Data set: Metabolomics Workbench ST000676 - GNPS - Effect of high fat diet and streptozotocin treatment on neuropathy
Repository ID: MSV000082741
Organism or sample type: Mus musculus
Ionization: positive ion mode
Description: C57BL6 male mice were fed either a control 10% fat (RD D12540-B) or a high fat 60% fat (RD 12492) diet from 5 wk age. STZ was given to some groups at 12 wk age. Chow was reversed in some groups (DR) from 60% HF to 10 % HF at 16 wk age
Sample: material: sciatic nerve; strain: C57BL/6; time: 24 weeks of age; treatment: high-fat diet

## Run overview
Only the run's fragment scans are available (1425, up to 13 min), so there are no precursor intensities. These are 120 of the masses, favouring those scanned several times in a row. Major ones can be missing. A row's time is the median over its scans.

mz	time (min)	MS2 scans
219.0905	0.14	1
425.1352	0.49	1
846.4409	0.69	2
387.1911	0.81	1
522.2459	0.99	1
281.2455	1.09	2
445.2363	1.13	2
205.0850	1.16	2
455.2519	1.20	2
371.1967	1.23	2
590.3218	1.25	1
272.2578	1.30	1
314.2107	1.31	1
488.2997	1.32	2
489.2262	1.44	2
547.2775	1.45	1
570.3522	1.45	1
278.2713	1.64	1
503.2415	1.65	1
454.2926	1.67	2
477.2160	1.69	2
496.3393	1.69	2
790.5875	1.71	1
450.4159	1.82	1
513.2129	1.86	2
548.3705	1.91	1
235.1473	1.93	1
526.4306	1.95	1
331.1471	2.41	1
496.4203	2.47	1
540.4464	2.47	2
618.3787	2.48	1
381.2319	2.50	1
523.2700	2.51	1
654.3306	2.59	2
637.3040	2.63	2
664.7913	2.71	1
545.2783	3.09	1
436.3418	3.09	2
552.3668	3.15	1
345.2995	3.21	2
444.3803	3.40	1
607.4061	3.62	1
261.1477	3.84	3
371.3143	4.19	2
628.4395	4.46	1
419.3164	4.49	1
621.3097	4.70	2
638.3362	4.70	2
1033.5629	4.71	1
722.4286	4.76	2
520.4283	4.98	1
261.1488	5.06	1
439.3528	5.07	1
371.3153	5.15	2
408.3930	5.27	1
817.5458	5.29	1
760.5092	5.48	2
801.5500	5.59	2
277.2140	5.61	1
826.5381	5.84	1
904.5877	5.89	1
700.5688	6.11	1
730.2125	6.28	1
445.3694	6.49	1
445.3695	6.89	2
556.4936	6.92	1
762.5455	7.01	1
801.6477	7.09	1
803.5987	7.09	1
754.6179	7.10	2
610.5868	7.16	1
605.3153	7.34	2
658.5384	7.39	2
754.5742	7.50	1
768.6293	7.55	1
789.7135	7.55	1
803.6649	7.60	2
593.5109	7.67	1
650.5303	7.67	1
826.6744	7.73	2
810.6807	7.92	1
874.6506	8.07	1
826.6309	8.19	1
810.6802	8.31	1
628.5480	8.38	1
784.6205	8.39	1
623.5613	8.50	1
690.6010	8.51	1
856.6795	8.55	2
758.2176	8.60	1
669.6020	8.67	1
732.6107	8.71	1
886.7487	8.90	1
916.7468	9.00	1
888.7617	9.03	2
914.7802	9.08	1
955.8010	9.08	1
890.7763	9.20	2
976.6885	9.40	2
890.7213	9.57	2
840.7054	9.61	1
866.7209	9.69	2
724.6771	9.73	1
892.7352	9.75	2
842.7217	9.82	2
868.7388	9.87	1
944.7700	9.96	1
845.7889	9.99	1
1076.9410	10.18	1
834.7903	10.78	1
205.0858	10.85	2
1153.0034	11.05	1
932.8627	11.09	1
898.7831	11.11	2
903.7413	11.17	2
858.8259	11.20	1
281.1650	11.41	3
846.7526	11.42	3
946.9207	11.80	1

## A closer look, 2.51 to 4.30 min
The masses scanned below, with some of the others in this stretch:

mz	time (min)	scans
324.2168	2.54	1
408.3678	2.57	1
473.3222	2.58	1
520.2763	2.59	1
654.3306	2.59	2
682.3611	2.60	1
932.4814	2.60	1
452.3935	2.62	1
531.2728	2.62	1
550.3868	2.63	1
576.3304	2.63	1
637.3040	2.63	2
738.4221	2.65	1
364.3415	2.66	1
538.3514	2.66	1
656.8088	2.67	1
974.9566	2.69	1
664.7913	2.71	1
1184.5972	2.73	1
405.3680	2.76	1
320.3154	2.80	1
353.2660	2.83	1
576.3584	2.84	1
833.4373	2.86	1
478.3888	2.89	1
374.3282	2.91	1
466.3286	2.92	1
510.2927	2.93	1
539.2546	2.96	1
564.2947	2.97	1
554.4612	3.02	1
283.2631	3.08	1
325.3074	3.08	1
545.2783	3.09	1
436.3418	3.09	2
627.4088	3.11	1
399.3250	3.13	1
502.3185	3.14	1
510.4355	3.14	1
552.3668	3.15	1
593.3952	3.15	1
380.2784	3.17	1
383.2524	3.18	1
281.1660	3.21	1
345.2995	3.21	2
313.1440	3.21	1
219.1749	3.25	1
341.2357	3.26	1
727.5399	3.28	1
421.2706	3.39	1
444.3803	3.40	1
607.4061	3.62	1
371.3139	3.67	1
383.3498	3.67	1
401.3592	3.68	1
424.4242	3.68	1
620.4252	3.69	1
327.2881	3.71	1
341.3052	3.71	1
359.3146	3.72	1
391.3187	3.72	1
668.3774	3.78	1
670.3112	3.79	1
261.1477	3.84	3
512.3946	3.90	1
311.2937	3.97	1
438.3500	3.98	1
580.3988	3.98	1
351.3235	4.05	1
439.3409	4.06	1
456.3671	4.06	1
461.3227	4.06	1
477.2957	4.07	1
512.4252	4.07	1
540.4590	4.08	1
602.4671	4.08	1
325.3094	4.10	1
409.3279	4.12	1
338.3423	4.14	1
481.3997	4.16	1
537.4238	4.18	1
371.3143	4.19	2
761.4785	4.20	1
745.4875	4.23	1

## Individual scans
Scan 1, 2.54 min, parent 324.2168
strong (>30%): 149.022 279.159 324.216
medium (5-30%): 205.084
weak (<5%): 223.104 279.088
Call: Composition C18H30NO4+; not identified further. A better scan would help confirm this.
Annotated peaks: 324.216 C18H30NO4+ precursor | 279.159 C16H23O4+ (loss of C2H7N) | 149.022 C8H5O3+

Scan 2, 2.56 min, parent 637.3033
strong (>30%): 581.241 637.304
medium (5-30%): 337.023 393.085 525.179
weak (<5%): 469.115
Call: Best ion formula, uncertain: C33H51O8P2+. Another ion of the same compound would help confirm this.
Annotated peaks: 637.304 C33H51O8P2+ precursor | 581.241 C29H43O8P2+ (loss of C4H8) | 525.179 C25H35O8P2+ (loss of C8H16) | 469.115 C21H27O8P2+ (loss of C12H24) | 393.085 C15H23O8P2+

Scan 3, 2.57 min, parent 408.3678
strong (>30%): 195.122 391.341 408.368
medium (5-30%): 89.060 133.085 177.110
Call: [M+NH4]+ of C22H46O5; a weak lead is 2-[2-[2-(2-tetradecoxyethoxy)ethoxy]ethoxy]ethanol, CCCCCCCCCCCCCCOCCOCCOCCOCCO or something close to it. Likely class: Organooxygen compounds.
Annotated peaks: 408.368 C22H50NO5+ precursor | 391.341 C22H47O5+ (loss of NH3) | 195.122 C8H19O5+

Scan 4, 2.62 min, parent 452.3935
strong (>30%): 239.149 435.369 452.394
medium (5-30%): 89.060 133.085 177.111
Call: C24H54NO6+; most likely C24H50O6 as [M+NH4]+. No structure assigned.
Chance of each structure for C24H50O6 [M+NH4]+: 0.43 CCCCCCCCCCCCCCOCCOCCOCCOCCOCCO | 0.05 CCCCCCCCCCCCC(C)OCCOCCOCCOCCOCCO (in silico) | 0.52 none of these
Annotated peaks: 452.394 C24H54NO6+ precursor | 435.369 C24H51O6+ (loss of NH3) | 239.149 C10H23O6+

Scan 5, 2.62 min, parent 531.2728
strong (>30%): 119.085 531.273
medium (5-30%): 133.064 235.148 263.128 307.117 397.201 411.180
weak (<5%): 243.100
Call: Best ion formula, uncertain: C33H39O6+. Another ion of the same compound would help confirm this.
Annotated peaks: 531.273 C33H39O6+ precursor | 411.180 C24H27O6+ (loss of C9H12) | 397.201 C24H29O5+ (loss of C9H10O) | 307.117 C16H19O6+ | 263.128 C15H19O4+ | 243.100 C15H15O3+ | 235.148 C18H19+ | 133.064 C9H9O+ | 119.085 C9H11+

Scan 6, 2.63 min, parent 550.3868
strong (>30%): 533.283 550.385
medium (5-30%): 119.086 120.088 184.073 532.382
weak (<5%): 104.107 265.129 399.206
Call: Composition C28H57NO7P+; not identified further. A better scan would help confirm this.

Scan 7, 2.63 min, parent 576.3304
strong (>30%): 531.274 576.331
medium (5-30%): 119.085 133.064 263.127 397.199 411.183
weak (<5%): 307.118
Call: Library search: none. Tentative formulas, best first: C35H46NO6+ 0.40. Mass differences fit C2H7N to 531.274. Fragments with one fitting formula: 119.085 C9H11+.

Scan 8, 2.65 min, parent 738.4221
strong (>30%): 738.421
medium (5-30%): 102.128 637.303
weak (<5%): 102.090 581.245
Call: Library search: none. Tentative formulas, best first: C35H64NO15+ 0.13. Fragments with one fitting formula: 102.128 C6H16N+.

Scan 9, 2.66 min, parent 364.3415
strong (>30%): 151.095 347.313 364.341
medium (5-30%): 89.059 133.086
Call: [M+NH4]+ of C20H42O4; probably 2-[2-(2-tetradecoxyethoxy)ethoxy]ethanol, CCCCCCCCCCCCCCOCCOCCOCCO or a near isomer.
Annotated peaks: 364.341 C20H46NO4+ precursor | 347.313 C20H43O4+ (loss of NH3) | 151.095 C6H15O4+

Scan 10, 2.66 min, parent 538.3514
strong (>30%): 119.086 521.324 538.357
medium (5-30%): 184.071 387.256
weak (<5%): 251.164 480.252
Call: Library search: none. No formula scored well. Mass differences fit NH3 to 521.324. Fragments with one fitting formula: 119.086 C9H11+.

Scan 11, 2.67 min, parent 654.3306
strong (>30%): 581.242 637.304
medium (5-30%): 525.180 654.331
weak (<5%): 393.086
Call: [M+NH4]+ of C33H50O8P2; best candidate, uncertain: CC(C)(C)c1ccc(OP2(=O)OCC3(CO2)COP(=O)(Oc2ccc(C(C)(C)C)cc2C(C)(C)C)OC3)c(C(C)(C)C)c1.
Chance of each structure for C33H50O8P2 [M+NH4]+: 0.63 CC(C)(C)c1ccc(OP2(=O)OCC3(CO2)COP(=O)(Oc2ccc(C(C)(C)C)cc2C(C)(C)C)OC3)c(C(C)(C)C)c1 | 0.37 none of these
Annotated peaks: 654.331 C33H54NO8P2+ precursor | 637.304 C33H51O8P2+ (loss of NH3) | 581.242 C29H43O8P2+ (loss of C4H11N) | 525.180 C25H35O8P2+ (loss of C8H19N) | 393.086 C15H23O8P2+

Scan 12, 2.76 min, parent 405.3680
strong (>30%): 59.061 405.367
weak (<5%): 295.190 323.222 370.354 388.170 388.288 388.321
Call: Best ion formula, uncertain: C22H49N2O4+. Another ion of the same compound would help confirm this.
Annotated peaks: 405.367 C22H49N2O4+ precursor | 59.061 C2H7N2+

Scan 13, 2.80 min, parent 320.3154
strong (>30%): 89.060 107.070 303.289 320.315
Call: [M+NH4]+ of C18H38O3; a weak lead is 2-(2-tetradecoxyethoxy)ethanol, CCCCCCCCCCCCCCOCCOCCO or something close to it.
Annotated peaks: 320.315 C18H42NO3+ precursor | 303.289 C18H39O3+ (loss of NH3) | 107.070 C4H11O3+

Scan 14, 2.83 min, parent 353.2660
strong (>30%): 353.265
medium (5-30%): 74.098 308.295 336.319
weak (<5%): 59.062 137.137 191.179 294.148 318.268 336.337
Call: Composition C19H38NaO4+; not identified further. Another ion of the same compound would help confirm this.

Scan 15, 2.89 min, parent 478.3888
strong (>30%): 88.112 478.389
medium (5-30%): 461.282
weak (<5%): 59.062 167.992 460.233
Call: Composition C29H52NO4+; not identified further. A better scan would help confirm this.
Annotated peaks: 478.389 C29H52NO4+ precursor | 88.112 C5H14N+

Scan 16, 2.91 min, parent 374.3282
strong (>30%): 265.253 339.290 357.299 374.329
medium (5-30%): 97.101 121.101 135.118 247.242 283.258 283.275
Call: Likely the lipid MG 18:1 (C21H40O4, [M+NH4]+).
Annotated peaks: 374.329 C21H44NO4+ precursor | 357.299 C21H41O4+ (loss of NH3) | 339.290 C21H39O3+ (loss of H2O + NH3) | 265.253 C18H33O+ | 247.242 C18H31+ | 121.101 C9H13+ | 97.101 C7H13+

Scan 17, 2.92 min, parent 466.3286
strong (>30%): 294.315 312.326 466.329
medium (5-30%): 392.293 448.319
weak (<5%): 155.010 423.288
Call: C23H49NO6P+; most likely C23H48NO6P as [M+H]+. No structure assigned. Likely class: Glycerophospholipids.
Annotated peaks: 466.329 C23H49NO6P+ precursor | 448.319 C23H47NO5P+ (loss of H2O) | 423.288 C21H44O6P+ (loss of C2H5N) | 392.293 C20H43NO4P+ (loss of C3H6O2) | 312.326 C20H42NO+ (loss of C3H7O5P) | 294.315 C20H40N+ (loss of C3H9O6P) | 155.010 C3H8O5P+

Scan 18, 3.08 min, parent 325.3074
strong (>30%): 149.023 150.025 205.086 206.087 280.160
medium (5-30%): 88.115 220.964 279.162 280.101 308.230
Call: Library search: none. No formula scored well.

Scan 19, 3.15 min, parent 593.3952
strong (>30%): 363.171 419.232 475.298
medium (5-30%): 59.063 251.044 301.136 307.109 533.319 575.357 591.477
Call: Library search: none. Tentative formulas, best first: C36H53N2O5+ 0.12.

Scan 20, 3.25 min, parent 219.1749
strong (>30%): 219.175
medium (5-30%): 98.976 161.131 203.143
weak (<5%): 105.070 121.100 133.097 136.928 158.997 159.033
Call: Composition C15H23O+; not identified further.
Annotated peaks: 219.175 C15H23O+ precursor | 203.143 C14H19O+ (loss of CH4) | 161.131 C12H17+ (loss of C3H6O) | 121.100 C9H13+ (loss of C6H10O) | 105.070 C8H9+ (loss of C7H14O)

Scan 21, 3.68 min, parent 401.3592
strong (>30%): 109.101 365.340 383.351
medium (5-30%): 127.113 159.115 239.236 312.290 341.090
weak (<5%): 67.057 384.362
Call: C24H49O4+; most likely C24H48O4 as [M+H]+. No structure assigned.
Annotated peaks: 383.351 C24H47O3+ (loss of H2O) | 365.340 C24H45O2+ (loss of 2 H2O) | 239.236 C16H31O+ (loss of C8H18O3) | 109.101 C8H13+

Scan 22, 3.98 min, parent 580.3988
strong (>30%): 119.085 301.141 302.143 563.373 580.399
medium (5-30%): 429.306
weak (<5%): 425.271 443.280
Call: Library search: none. No formula scored well. Mass differences fit NH3 to 563.373. Fragments with one fitting formula: 119.085 C9H11+.

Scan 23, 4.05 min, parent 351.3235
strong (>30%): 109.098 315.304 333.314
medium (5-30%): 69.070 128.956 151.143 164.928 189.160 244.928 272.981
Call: Likely the lipid FA 23:2 (C23H42O2, [M+H]+).

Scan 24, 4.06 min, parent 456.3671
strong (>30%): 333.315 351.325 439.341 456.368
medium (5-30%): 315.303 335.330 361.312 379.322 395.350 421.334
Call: C26H50NO5+; most likely C26H46O5 as [M+NH4]+. No structure assigned.
Chance of each structure for C26H46O5 [M+NH4]+: 0.46 CCCCCCCCCCCCCCCCCC=C1CC(CO)(COC(C)=O)OC1=O | 0.54 none of these
Annotated peaks: 456.368 C26H50NO5+ precursor | 439.341 C26H47O5+ (loss of NH3) | 395.350 C25H47O3+ (loss of CH3NO2) | 379.322 C24H43O3+ (loss of C2H7NO2) | 351.325 C23H43O2+ (loss of C3H7NO3) | 335.330 C23H43O+ (loss of C3H7NO4) | 333.315 C23H41O+ (loss of C3H9NO4) | 315.303 C23H39+

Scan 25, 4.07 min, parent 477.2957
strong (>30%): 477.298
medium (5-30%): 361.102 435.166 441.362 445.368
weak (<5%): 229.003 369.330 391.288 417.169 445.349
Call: Elutes with scan 24, and the two masses fit one molecule, C26H46O5, as [M+NH4]+ there and [M+K]+ here. So this ion is probably C26H46KO5+.

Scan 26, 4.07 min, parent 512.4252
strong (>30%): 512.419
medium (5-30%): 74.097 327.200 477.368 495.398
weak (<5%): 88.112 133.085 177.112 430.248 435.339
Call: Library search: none. No formula scored well. Mass differences fit NH3 to 495.398. Fragments with one fitting formula: 88.112 C5H14N+, 74.097 C4H12N+.

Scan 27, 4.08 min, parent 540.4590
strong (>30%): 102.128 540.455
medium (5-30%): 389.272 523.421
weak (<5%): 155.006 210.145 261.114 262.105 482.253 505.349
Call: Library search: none. Tentative formulas, best first: C32H62NO5+ 0.16. Fragments with one fitting formula: 102.128 C6H16N+.

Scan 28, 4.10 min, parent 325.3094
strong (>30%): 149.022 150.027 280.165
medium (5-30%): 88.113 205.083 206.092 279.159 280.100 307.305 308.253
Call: Best ion formula, uncertain: C21H41O2+. This spectrum alone may not be enough to confirm it.

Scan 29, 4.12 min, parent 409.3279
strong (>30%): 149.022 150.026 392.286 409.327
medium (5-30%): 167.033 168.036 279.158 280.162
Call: Composition C23H46NaO4+; not identified further. Another ion of the same compound would help confirm this.

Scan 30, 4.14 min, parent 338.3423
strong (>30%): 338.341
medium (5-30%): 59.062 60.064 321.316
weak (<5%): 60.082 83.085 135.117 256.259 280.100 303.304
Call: Composition C22H44NO+; not identified further.

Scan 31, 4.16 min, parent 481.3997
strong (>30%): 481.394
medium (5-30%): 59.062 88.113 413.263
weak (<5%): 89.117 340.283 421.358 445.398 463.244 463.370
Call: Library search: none. No formula scored well. Fragments with one fitting formula: 88.113 C5H14N+.

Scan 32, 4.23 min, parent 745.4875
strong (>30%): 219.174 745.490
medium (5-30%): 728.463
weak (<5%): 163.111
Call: [M+NH4]+ of C44H61N3O6; best candidate, uncertain: CC(C)(C)c1cc(Cn2c(=O)n(Cc3cc(C(C)(C)C)c(O)c(C(C)(C)C)c3)c(=O)n(Cc3cc(C(C)(C)C)c(O)c(C(C)(C)C)c3)c2=O)ccc1O.
Chance of each structure for C44H61N3O6 [M+NH4]+: 0.67 CC(C)(C)c1cc(Cn2c(=O)n(Cc3cc(C(C)(C)C)c(O)c(C(C)(C)C)c3)c(=O)n(Cc3cc(C(C)(C)C)c(O)c(C(C)(C)C)c3)c2=O)ccc1O | 0.33 none of these
Annotated peaks: 745.490 C44H65N4O6+ precursor | 728.463 C44H62N3O6+ (loss of NH3) | 219.174 C15H23O+ | 163.111 C11H15O+

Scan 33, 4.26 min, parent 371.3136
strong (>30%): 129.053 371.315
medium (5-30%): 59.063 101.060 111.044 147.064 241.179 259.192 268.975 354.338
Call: Best ion formula, uncertain: C22H43O4+. A better scan would help confirm this.
Annotated peaks: 371.315 C22H43O4+ precursor | 241.179 C14H25O3+ (loss of C8H18O) | 147.064 C6H11O4+ | 129.053 C6H9O3+ | 111.044 C6H7O2+ | 101.060 C5H9O2+

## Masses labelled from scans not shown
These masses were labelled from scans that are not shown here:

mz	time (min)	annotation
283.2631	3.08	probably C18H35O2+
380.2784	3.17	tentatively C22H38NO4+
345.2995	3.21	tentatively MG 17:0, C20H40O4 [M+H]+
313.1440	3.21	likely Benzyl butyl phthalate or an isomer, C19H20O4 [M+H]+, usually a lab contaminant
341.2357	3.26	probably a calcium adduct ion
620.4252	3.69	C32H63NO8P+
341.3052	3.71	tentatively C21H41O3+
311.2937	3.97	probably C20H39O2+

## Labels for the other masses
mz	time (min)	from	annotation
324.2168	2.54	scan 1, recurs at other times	probably C18H30NO4+ (perhaps background, or a peak's tail)
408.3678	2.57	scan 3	tentatively 2-[2-[2-(2-tetradecoxyethoxy)ethoxy]ethoxy]ethanol or an isomer, C22H46O5 [M+NH4]+, usually a lab contaminant
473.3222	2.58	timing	probably [M+K]+ of the molecule that gives 452.3935 (C24H50O6), in a PEG-type series, so probably a contaminant
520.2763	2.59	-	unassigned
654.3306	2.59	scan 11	tentatively CC(C)(C)c1ccc(OP2(=O)OCC3(CO2)COP(=O)(Oc2ccc(C(C)(C)C)cc2C(C)(C)C)OC3)c(C(C)(C)C)c1, C33H50O8P2 [M+NH4]+, usually a lab contaminant
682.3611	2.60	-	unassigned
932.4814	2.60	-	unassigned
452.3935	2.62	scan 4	probably C24H50O6 [M+NH4]+, in a PEG-type series, so probably a contaminant
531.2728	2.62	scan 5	tentatively C33H39O6+
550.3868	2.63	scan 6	probably C28H57NO7P+
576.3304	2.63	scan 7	unassigned
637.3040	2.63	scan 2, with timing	probably [M+H]+ of the molecule that gives 654.3306 (C33H50O8P2), usually a lab contaminant
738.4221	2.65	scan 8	unassigned
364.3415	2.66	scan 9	likely 2-[2-(2-tetradecoxyethoxy)ethoxy]ethanol or an isomer, C20H42O4 [M+NH4]+, usually a lab contaminant
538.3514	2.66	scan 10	unassigned
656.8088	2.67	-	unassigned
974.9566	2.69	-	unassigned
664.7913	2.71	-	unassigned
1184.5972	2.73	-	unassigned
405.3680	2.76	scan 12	tentatively C22H49N2O4+
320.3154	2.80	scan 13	tentatively 2-(2-tetradecoxyethoxy)ethanol or an isomer, C18H38O3 [M+NH4]+, usually a lab contaminant
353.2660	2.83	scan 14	probably C19H38NaO4+
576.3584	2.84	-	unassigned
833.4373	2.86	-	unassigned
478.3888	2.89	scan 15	probably C29H52NO4+
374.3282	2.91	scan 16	likely MG 18:1, C21H40O4 [M+NH4]+
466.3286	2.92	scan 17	probably C23H48NO6P [M+H]+
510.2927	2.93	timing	probably [M+2Na-H]+ of the molecule that gives 466.3286 (C23H48NO6P)
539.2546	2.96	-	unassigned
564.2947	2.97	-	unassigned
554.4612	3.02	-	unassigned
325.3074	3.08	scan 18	unassigned
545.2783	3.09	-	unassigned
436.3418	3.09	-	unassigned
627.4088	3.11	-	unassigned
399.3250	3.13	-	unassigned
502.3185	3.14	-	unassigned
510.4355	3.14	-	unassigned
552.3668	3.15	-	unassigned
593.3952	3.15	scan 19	unassigned
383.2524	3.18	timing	probably [M+K]+ of the molecule that gives 345.2995 (tentatively MG 17:0)
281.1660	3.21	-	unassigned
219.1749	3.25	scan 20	C15H23O+
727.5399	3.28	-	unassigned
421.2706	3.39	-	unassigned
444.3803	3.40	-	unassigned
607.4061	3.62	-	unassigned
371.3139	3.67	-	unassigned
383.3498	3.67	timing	probably [M+H-H2O]+ of the molecule that gives 401.3592 (C24H48O4)
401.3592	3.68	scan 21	probably C24H48O4 [M+H]+
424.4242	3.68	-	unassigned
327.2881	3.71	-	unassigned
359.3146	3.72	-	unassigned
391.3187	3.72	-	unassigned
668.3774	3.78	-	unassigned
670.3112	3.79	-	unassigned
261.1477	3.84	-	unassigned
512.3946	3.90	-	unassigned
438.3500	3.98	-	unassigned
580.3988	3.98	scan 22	unassigned
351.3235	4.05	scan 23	likely FA 23:2, C23H42O2 [M+H]+
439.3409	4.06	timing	probably [M+H]+ of the molecule that gives 456.3671 (C26H46O5)
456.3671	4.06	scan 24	probably C26H46O5 [M+NH4]+
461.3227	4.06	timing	probably [M+Na]+ of the molecule that gives 456.3671 (C26H46O5)
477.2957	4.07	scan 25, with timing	probably [M+K]+ of the molecule that gives 456.3671 (C26H46O5)
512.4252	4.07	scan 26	unassigned
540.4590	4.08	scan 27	unassigned
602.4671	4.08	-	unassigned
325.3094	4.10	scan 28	tentatively C21H41O2+
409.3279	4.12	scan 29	probably C23H46NaO4+
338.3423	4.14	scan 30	probably C22H44NO+
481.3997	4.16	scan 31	unassigned
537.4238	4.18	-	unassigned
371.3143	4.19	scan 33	tentatively C22H43O4+
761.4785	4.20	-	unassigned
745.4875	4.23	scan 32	tentatively CC(C)(C)c1cc(Cn2c(=O)n(Cc3cc(C(C)(C)C)c(O)c(C(C)(C)C)c3)c(=O)n(Cc3cc(C(C)(C)C)c(O)c(C(C)(C)C)c3)c2=O)ccc1O, C44H61N3O6 [M+NH4]+, usually a lab contaminant

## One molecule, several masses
- At 2.59 min, 2 masses probably come from one molecule, tentatively CC(C)(C)c1ccc(OP2(=O)OCC3(CO2)COP(=O)(Oc2ccc(C(C)(C)C)cc2C(C)(C)C)OC3)c(C(C)(C)C)c1 (C33H50O8P2), usually a lab contaminant: 654.3306 [M+NH4]+ and 637.3040 [M+H]+.
- At 2.62 min, 2 masses probably come from one molecule, C24H50O6, in a PEG-type series, so probably a contaminant: 452.3935 [M+NH4]+ and 473.3222 [M+K]+.
- At 2.92 min, 2 masses probably come from one molecule, C23H48NO6P: 466.3286 [M+H]+ and 510.2927 [M+2Na-H]+.
- At 3.21 min, 2 masses probably come from one molecule, tentatively MG 17:0 (C20H40O4): 345.2995 [M+H]+ and 383.2524 [M+K]+.
- At 3.68 min, 2 masses probably come from one molecule, C24H48O4: 401.3592 [M+H]+ and 383.3498 [M+H-H2O]+.
- At 4.06 min, 4 masses probably come from one molecule, C26H46O5: 456.3671 [M+NH4]+, 439.3409 [M+H]+, 461.3227 [M+Na]+ and 477.2957 [M+K]+.